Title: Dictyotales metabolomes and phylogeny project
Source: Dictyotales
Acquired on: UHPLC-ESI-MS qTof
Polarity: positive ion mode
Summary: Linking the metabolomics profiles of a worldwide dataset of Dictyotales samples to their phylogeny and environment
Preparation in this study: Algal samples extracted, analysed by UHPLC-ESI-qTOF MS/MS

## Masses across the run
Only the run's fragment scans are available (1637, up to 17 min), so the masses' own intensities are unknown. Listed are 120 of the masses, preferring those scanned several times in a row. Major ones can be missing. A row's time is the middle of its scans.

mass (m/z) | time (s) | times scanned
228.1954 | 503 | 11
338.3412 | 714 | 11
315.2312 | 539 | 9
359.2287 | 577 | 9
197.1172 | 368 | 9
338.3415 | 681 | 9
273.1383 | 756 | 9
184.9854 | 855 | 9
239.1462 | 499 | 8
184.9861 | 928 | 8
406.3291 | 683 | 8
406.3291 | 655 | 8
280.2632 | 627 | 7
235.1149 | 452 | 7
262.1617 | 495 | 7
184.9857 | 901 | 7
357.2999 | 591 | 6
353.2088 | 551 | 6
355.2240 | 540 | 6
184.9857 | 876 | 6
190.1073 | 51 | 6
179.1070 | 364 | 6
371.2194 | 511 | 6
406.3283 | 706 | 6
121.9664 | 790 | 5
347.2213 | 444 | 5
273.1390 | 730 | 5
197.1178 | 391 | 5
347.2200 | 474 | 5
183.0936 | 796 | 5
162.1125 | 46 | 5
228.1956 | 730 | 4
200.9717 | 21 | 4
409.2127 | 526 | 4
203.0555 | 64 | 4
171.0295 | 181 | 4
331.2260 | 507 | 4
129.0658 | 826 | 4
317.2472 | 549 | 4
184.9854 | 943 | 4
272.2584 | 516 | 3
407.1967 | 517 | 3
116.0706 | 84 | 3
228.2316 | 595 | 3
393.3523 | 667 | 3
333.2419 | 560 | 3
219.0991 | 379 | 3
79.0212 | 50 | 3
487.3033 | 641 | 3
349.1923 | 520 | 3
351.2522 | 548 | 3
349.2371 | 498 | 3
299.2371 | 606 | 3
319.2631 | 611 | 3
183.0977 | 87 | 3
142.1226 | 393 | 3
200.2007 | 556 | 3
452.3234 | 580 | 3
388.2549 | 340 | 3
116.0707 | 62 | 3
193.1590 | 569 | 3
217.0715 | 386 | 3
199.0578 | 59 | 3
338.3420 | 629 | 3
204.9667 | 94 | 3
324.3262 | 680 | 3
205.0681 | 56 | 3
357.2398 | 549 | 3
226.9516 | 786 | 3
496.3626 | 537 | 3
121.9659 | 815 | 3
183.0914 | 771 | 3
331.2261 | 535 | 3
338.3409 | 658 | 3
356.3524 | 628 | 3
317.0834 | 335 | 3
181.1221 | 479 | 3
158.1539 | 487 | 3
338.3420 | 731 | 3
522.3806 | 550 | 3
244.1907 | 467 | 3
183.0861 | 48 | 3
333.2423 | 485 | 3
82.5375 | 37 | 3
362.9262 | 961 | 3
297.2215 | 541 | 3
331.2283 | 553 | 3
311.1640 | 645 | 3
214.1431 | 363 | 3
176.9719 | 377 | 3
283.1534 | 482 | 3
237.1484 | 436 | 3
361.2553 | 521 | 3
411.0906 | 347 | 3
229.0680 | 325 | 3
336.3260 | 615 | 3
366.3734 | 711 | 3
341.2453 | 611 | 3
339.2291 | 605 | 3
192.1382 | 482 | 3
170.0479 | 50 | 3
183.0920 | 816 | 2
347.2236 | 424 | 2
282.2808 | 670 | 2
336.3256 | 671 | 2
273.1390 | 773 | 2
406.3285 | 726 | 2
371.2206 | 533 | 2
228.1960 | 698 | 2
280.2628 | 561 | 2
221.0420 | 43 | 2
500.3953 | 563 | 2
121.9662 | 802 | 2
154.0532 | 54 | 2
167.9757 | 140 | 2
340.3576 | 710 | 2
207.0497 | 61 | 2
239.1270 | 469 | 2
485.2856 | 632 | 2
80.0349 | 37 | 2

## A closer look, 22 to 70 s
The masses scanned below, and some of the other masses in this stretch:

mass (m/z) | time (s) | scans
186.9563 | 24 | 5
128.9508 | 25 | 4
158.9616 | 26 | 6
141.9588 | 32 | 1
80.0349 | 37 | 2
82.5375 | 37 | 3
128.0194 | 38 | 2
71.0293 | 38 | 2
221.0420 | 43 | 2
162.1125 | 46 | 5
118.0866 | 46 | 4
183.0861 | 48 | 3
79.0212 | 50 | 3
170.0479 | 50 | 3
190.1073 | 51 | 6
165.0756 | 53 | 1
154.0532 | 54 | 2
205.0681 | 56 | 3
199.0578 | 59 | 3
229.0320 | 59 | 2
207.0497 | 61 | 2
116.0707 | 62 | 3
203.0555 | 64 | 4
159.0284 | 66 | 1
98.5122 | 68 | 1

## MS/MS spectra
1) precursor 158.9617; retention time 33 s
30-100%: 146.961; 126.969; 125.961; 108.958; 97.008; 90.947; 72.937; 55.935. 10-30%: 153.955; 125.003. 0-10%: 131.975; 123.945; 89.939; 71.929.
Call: Likely salt cluster ion. Estimated probability 0.80.

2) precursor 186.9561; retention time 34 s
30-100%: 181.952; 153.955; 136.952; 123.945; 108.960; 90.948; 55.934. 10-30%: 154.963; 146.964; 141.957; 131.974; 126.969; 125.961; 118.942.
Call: Likely inorganic or metal-containing ion. Estimated probability 0.80.

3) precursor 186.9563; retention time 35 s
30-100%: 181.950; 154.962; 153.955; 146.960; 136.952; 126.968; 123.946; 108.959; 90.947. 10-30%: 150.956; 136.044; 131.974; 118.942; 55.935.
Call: Likely inorganic or metal-containing ion. Estimated probability 0.80.

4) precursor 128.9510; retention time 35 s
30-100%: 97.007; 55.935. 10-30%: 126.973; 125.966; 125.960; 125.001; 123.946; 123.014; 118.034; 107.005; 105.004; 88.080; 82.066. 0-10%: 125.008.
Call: Ion formula probably C2H3Cl2O2+. This scan alone may not settle the call. Much of the strong signal is not assigned to this ion.

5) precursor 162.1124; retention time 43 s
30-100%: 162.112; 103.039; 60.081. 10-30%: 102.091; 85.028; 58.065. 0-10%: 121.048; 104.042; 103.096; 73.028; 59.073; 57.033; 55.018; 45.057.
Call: The ion is C7H16NO3+. Estimated probability 1.00.
Peak formulas, by exact mass:
162.112 precursor
103.039 C4H7O3+ loss of C3H9N
102.091 C5H12NO+ loss of C2H4O2
85.028 C4H5O2+
60.081 C3H10N+
58.065 C3H8N+
57.033 C3H5O+
55.018 C3H3O+

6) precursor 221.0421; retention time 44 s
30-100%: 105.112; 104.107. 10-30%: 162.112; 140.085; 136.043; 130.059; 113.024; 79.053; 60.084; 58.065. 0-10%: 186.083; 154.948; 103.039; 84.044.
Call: The ion is C6H14KO6+. Another ion of the same compound would help confirm this. Much of the strong signal is not assigned to this ion.

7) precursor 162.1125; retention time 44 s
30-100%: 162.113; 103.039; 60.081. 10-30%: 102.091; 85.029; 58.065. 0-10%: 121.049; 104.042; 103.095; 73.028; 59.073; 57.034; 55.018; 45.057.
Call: The ion is C7H16NO3+. Estimated probability 1.00. Likely class: Organonitrogen compounds.
Peak formulas, by exact mass:
162.113 precursor
103.039 C4H7O3+ loss of C3H9N
102.091 C5H12NO+ loss of C2H4O2
85.029 C4H5O2+
73.028 C3H5O2+ loss of C4H11NO
60.081 C3H10N+
58.065 C3H8N+
57.034 C3H5O+

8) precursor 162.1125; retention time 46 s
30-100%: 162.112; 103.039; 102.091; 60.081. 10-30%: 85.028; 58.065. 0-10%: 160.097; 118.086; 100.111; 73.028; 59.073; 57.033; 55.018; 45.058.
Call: The ion is C7H16NO3+. Estimated probability 1.00.
Peak formulas, by exact mass:
162.112 precursor
103.039 C4H7O3+ loss of C3H9N
102.091 C5H12NO+ loss of C2H4O2
85.028 C4H5O2+
73.028 C3H5O2+ loss of C4H11NO
60.081 C3H10N+
58.065 C3H8N+
57.033 C3H5O+
55.018 C3H3O+

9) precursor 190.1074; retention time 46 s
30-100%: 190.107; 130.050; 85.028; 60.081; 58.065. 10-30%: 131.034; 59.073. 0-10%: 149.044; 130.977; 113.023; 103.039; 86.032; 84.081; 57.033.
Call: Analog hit: CAR 4:0 | [M]+ | delta -42.0470 | -C3H6. 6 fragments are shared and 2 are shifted. That gives C8H16NO4+. Treat the relationship as a lead only.
Peak formulas, by exact mass:
190.107 precursor
131.034 C5H7O4+ loss of C3H9N
85.028 C4H5O2+
84.081 C5H10N+
60.081 C3H10N+
58.065 C3H8N+
57.033 C3H5O+

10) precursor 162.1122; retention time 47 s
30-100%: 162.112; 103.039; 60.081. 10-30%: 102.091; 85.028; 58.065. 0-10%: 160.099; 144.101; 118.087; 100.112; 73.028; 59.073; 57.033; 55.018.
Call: The ion is C7H16NO3+. Estimated probability 1.00.
Peak formulas, by exact mass:
162.112 precursor
118.087 C5H12NO2+ loss of C2H4O
103.039 C4H7O3+ loss of C3H9N
102.091 C5H12NO+ loss of C2H4O2
100.112 C6H14N+ loss of CH2O3
85.028 C4H5O2+
73.028 C3H5O2+ loss of C4H11NO
60.081 C3H10N+
58.065 C3H8N+
57.033 C3H5O+
55.018 C3H3O+

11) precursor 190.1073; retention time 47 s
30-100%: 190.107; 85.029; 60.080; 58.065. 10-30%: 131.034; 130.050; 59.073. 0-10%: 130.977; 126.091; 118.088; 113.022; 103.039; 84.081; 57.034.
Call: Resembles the [M]+ spectrum of CAR 4:0 (m/z 232.1543); the precursor differs by -C3H6. (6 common, 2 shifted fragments) That gives C8H16NO4+. Treat the relationship as a lead only.
Peak formulas, by exact mass:
190.107 precursor
131.034 C5H7O4+ loss of C3H9N
85.029 C4H5O2+
84.081 C5H10N+
60.080 C3H10N+
58.065 C3H8N+
57.034 C3H5O+

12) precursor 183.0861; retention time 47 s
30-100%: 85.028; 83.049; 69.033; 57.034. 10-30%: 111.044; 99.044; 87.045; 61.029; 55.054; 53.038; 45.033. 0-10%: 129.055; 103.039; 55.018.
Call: [M+H]+ of C6H14O6. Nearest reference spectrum Mannitol, OCC(O)C(O)C(O)C(O)CO; the fit is partial, so an isomer is as likely. Regioisomers cannot be ruled out by MS2.
Peak formulas, by exact mass:
129.055 C6H9O3+ loss of 3 H2O
111.044 C6H7O2+
103.039 C4H7O3+
99.044 C5H7O2+
87.045 C4H7O2+
85.028 C4H5O2+
83.049 C5H7O+
69.033 C4H5O+
61.029 C2H5O2+
57.034 C3H5O+
55.054 C4H7+
55.018 C3H3O+
53.038 C4H5+

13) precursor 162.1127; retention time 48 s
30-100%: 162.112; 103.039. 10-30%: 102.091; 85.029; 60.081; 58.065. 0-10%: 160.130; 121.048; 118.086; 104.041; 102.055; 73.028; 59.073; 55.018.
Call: The ion is C7H16NO3+. Estimated probability 1.00.
Peak formulas, by exact mass:
162.112 precursor
118.086 C5H12NO2+ loss of C2H4O
103.039 C4H7O3+ loss of C3H9N
102.091 C5H12NO+ loss of C2H4O2
102.055 C4H8NO2+ loss of C3H8O
85.029 C4H5O2+
73.028 C3H5O2+ loss of C4H11NO
60.081 C3H10N+
58.065 C3H8N+
55.018 C3H3O+

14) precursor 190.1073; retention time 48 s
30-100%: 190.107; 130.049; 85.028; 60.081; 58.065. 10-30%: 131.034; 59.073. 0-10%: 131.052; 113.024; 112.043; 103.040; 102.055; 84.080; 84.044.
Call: The ion is C8H16NO4+. Estimated probability 1.00.
Peak formulas, by exact mass:
190.107 precursor
131.034 C5H7O4+ loss of C3H9N
130.049 C5H8NO3+ loss of C3H8O
113.024 C5H5O3+
102.055 C4H8NO2+ loss of C4H8O2
85.028 C4H5O2+
84.080 C5H10N+
84.044 C4H6NO+
60.081 C3H10N+
58.065 C3H8N+

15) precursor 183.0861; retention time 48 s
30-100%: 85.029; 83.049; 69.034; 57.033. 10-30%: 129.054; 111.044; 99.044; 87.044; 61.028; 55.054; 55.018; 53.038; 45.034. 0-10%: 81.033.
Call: Formula C6H14O6, ion [M+H]+. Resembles Mannitol (OCC(O)C(O)C(O)C(O)CO) but not peak for peak; possibly an isomer. Stereochemistry is not determined. Compound class: Organic oxygen compounds / Organooxygen compounds.
Peak formulas, by exact mass:
129.054 C6H9O3+ loss of 3 H2O
111.044 C6H7O2+
99.044 C5H7O2+
87.044 C4H7O2+
85.029 C4H5O2+
83.049 C5H7O+
81.033 C5H5O+
69.034 C4H5O+
61.028 C2H5O2+
57.033 C3H5O+
55.054 C4H7+
55.018 C3H3O+
53.038 C4H5+

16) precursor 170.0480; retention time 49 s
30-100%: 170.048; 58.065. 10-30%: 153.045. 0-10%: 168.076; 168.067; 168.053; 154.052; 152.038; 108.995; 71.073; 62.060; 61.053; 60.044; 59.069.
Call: Level 4: C4H11NO4S | [M+H]+.
Peak formulas, by exact mass:
170.048 precursor
152.038 C4H10NO3S+ loss of H2O
58.065 C3H8N+

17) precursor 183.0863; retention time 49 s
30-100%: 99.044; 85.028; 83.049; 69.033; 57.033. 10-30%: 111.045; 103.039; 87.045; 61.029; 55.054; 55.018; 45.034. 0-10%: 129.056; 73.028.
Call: Level 3: C6H14O6 | [M+H]+ | Mannitol or isomer | OCC(O)C(O)C(O)C(O)CO Isomers are not excluded.
Peak formulas, by exact mass:
111.045 C6H7O2+
103.039 C4H7O3+
99.044 C5H7O2+
87.045 C4H7O2+
85.028 C4H5O2+
83.049 C5H7O+
73.028 C3H5O2+
69.033 C4H5O+
61.029 C2H5O2+
57.033 C3H5O+
55.054 C4H7+
55.018 C3H3O+

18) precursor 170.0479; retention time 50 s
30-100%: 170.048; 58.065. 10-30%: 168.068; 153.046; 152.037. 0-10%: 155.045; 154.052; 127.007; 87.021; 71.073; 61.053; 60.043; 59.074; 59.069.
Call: Precursor loses H2O to 152.037. Candidate ion formulas, none certain: C4H12NO4S+, score 0.88. If right, neutral C4H11NO4S, [M+H]+. Under C4H12NO4S+: assigned product ions: 152.037 C4H10NO3S+, 58.065 C3H8N+. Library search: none.

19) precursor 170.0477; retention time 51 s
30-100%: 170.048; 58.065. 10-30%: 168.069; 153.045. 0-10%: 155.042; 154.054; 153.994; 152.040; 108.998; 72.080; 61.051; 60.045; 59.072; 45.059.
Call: Small ions: 58.065 C3H8N+. Candidate ion formulas, none certain: C4H12NO4S+, score 0.63. If right, neutral C4H11NO4S, [M+H]+. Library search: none.

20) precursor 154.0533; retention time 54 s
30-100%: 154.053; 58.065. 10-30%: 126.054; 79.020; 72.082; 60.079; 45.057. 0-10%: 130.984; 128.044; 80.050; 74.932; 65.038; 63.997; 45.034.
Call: Ion formula probably C4H12NO3S+. Estimated probability 0.58.
Peak formulas, by exact mass:
154.053 precursor
72.082 C4H10N+ loss of H2O3S
58.065 C3H8N+ loss of CH4O3S
45.034 C2H5O+
Chance of each structure for C4H11NO3S [M+H]+:
2-(ethylamino)ethanesulfonic acid, CCNCCS(=O)(=O)O, p=0.20
2-(Dimethylamino)ethanesulfonic acid, CN(C)CCS(=O)(=O)O, p=0.03
none of these, p=0.77

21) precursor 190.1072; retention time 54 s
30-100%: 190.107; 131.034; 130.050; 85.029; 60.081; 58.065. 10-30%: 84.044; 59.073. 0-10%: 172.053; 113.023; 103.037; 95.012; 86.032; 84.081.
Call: The ion is C8H16NO4+. Estimated probability 1.00.
Peak formulas, by exact mass:
190.107 precursor
131.034 C5H7O4+ loss of C3H9N
130.050 C5H8NO3+ loss of C3H8O
113.023 C5H5O3+
85.029 C4H5O2+
84.081 C5H10N+
84.044 C4H6NO+
60.081 C3H10N+
58.065 C3H8N+

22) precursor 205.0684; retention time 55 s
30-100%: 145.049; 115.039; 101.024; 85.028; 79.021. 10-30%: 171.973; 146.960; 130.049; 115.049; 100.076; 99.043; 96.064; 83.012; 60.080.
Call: Small ions: 130.049 C5H8NO3+, 100.076 C5H10NO+, 85.028 C4H5O2+, 83.012 C4H3O2+. Possible markers: 85.028 (the acylcarnitine marker). Formula: undetermined. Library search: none.

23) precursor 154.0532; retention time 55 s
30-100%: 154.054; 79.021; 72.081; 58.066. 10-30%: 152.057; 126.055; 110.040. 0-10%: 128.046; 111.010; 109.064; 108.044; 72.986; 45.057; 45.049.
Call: Ion C4H12NO3S+, likely [M+H]+ of C4H11NO3S; structure open. Estimated probability 0.91.
Peak formulas, by exact mass:
154.054 precursor
111.010 C2H7O3S+ loss of C2H5N
79.021 C2H7OS+ loss of C2H5NO2
72.081 C4H10N+ loss of H2O3S
58.066 C3H8N+ loss of CH4O3S
Chance of each structure for C4H11NO3S [M+H]+:
2-(ethylamino)ethanesulfonic acid, CCNCCS(=O)(=O)O, p=0.21
2-(Dimethylamino)ethanesulfonic acid, CN(C)CCS(=O)(=O)O, p=0.04
none of these, p=0.75

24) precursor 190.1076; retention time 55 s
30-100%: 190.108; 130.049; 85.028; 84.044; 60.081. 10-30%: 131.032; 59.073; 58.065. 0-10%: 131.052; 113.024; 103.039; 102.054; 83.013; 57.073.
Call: The ion is C8H16NO4+. Estimated probability 1.00.
Peak formulas, by exact mass:
190.108 precursor
130.049 C5H8NO3+ loss of C3H8O
113.024 C5H5O3+
103.039 C4H7O3+ loss of C4H9NO
102.054 C4H8NO2+ loss of C4H8O2
85.028 C4H5O2+
84.044 C4H6NO+
83.013 C4H3O2+
60.081 C3H10N+
58.065 C3H8N+

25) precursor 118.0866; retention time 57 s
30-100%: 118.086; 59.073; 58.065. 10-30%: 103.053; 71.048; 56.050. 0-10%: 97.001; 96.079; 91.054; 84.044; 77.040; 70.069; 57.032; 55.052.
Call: The ion is C5H12NO2+. Estimated probability 0.97.
Peak formulas, by exact mass:
118.086 precursor
84.044 C4H6NO+
71.048 C4H7O+ loss of CH5NO
58.065 C3H8N+ loss of C2H4O2
56.050 C3H6N+ loss of C2H6O2

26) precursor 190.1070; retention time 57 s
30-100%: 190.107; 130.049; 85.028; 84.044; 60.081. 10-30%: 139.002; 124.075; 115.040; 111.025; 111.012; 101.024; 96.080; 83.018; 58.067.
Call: The ion is C8H16NO4+. Estimated probability 0.99. Likely class: Carboxylic acids and derivatives.
Peak formulas, by exact mass:
190.107 precursor
130.049 C5H8NO3+ loss of C3H8O
124.075 C7H10NO+
115.040 C5H7O3+ loss of C3H9NO
101.024 C4H5O3+ loss of C4H11NO
96.080 C6H10N+ loss of C2H6O4
85.028 C4H5O2+
84.044 C4H6NO+
60.081 C3H10N+

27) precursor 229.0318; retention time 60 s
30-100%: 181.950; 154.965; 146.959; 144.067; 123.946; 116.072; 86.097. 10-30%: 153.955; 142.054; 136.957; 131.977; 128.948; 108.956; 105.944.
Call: Formula: undetermined. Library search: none.

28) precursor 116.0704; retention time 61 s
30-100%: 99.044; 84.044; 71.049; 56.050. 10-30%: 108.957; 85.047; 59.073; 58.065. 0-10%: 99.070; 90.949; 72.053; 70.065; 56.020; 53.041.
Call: The ion is C5H10NO2+. Estimated probability 1.00.
Peak formulas, by exact mass:
99.044 C5H7O2+ loss of NH3
84.044 C4H6NO+ loss of CH4O
71.049 C4H7O+ loss of CH3NO
70.065 C4H8N+ loss of CH2O2
58.065 C3H8N+ loss of C2H2O2
56.050 C3H6N+ loss of C2H4O2

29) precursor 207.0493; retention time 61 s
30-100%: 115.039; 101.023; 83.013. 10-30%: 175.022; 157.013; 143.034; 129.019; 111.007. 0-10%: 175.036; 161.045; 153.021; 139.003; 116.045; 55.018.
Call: Ion C7H11O7+, likely [M+H]+ of C7H10O7; structure open. Estimated probability 0.98.
Peak formulas, by exact mass:
161.045 C6H9O5+ loss of CH2O2
157.013 C6H5O5+
143.034 C6H7O4+ loss of CH2O2 + H2O
129.019 C5H5O4+ loss of C2H6O3
115.039 C5H7O3+ loss of C2H4O4
111.007 C5H3O3+
101.023 C4H5O3+
83.013 C4H3O2+
55.018 C3H3O+

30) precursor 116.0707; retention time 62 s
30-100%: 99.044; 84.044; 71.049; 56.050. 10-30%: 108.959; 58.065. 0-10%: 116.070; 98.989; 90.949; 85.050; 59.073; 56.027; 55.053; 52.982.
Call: Ion C5H10NO2+, likely [M+H]+ of C5H9NO2; structure open. Estimated probability 0.95.
Peak formulas, by exact mass:
116.070 precursor
99.044 C5H7O2+ loss of NH3
84.044 C4H6NO+ loss of CH4O
71.049 C4H7O+ loss of CH3NO
58.065 C3H8N+ loss of C2H2O2
56.050 C3H6N+ loss of C2H4O2
55.053 C4H7+ loss of CH3NO2
Chance of each structure for C5H9NO2 [M+H]+:
2-methoxy-3,4-dihydro-2H-pyrrol-5-ol, COC1CCC(O)=N1, p=0.05
methyl (E)-4-aminobut-2-enoate, COC(=O)C=CCN, p=0.05
none of these, p=0.90

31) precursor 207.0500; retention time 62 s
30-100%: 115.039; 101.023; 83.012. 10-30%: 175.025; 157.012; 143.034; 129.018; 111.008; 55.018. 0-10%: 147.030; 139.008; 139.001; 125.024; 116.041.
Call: Ion C7H11O7+, likely [M+H]+ of C7H10O7; structure open. Estimated probability 0.97.
Peak formulas, by exact mass:
175.025 C6H7O6+ loss of CH4O
157.012 C6H5O5+
143.034 C6H7O4+ loss of CH2O2 + H2O
129.018 C5H5O4+ loss of C2H6O3
125.024 C6H5O3+
115.039 C5H7O3+ loss of C2H4O4
111.008 C5H3O3+
101.023 C4H5O3+
83.012 C4H3O2+
55.018 C3H3O+

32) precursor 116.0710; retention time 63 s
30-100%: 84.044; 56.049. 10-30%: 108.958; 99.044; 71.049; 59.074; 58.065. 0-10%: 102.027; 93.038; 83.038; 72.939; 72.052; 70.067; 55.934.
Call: Ion C5H10NO2+, likely [M+H]+ of C5H9NO2; structure open. Estimated probability 0.94.
Peak formulas, by exact mass:
99.044 C5H7O2+ loss of NH3
84.044 C4H6NO+ loss of CH4O
71.049 C4H7O+ loss of CH3NO
58.065 C3H8N+ loss of C2H2O2
56.049 C3H6N+ loss of C2H4O2
Chance of each structure for C5H9NO2 [M+H]+:
2-methoxy-3,4-dihydro-2H-pyrrol-5-ol, COC1CCC(O)=N1, p=0.05
methyl (E)-4-aminobut-2-enoate, COC(=O)C=CCN, p=0.05
none of these, p=0.90

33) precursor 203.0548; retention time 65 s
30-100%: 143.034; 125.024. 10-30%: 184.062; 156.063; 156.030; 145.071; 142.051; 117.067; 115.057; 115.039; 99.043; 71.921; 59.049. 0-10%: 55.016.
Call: The ion is C8H11O6+. Estimated probability 0.91.
Peak formulas, by exact mass:
143.034 C6H7O4+ loss of C2H4O2
125.024 C6H5O3+ loss of C2H6O3
115.039 C5H7O3+ loss of C3H4O3
59.049 C3H7O+

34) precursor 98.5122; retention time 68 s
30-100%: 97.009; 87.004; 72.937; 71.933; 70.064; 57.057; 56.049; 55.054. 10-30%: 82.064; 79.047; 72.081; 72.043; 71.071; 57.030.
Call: Formula: undetermined. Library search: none.

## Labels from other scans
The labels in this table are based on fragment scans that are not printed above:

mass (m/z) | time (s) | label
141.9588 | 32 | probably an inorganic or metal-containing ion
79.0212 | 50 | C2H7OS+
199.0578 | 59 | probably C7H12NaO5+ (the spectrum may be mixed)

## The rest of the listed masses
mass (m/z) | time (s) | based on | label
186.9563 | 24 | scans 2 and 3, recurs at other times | probably an inorganic or metal-containing ion (perhaps background, or a peak's tail)
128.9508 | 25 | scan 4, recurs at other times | tentatively C2H3Cl2O2+ (the spectrum may be mixed) (perhaps background, or a peak's tail)
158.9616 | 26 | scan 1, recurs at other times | probably a salt cluster ion (perhaps background, or a peak's tail)
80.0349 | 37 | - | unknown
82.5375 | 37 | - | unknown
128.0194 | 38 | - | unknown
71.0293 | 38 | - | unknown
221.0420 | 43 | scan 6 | probably C6H14KO6+ (the spectrum may be mixed)
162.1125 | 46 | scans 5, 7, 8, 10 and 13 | C7H16NO3+
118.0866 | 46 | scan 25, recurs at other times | C5H12NO2+ (perhaps background, or a peak's tail)
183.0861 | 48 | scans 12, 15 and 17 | tentatively Mannitol or an isomer, C6H14O6 [M+H]+
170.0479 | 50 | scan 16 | probably C4H11NO4S [M+H]+
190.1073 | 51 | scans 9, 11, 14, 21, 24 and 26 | C8H16NO4+
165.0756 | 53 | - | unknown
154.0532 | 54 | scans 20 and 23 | probably C4H11NO3S [M+H]+
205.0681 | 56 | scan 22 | unknown
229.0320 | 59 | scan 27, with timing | probably [M+Na]+ of the molecule that gives 207.0497 (C7H10O7)
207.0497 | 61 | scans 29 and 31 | probably C7H10O7 [M+H]+
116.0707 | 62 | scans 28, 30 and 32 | probably C5H9NO2 [M+H]+
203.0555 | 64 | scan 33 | C8H11O6+
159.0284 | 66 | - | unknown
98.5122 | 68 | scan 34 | unknown

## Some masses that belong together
- At 61 s, 2 masses probably come from one molecule, C7H10O7: 207.0497 [M+H]+ and 229.0320 [M+Na]+.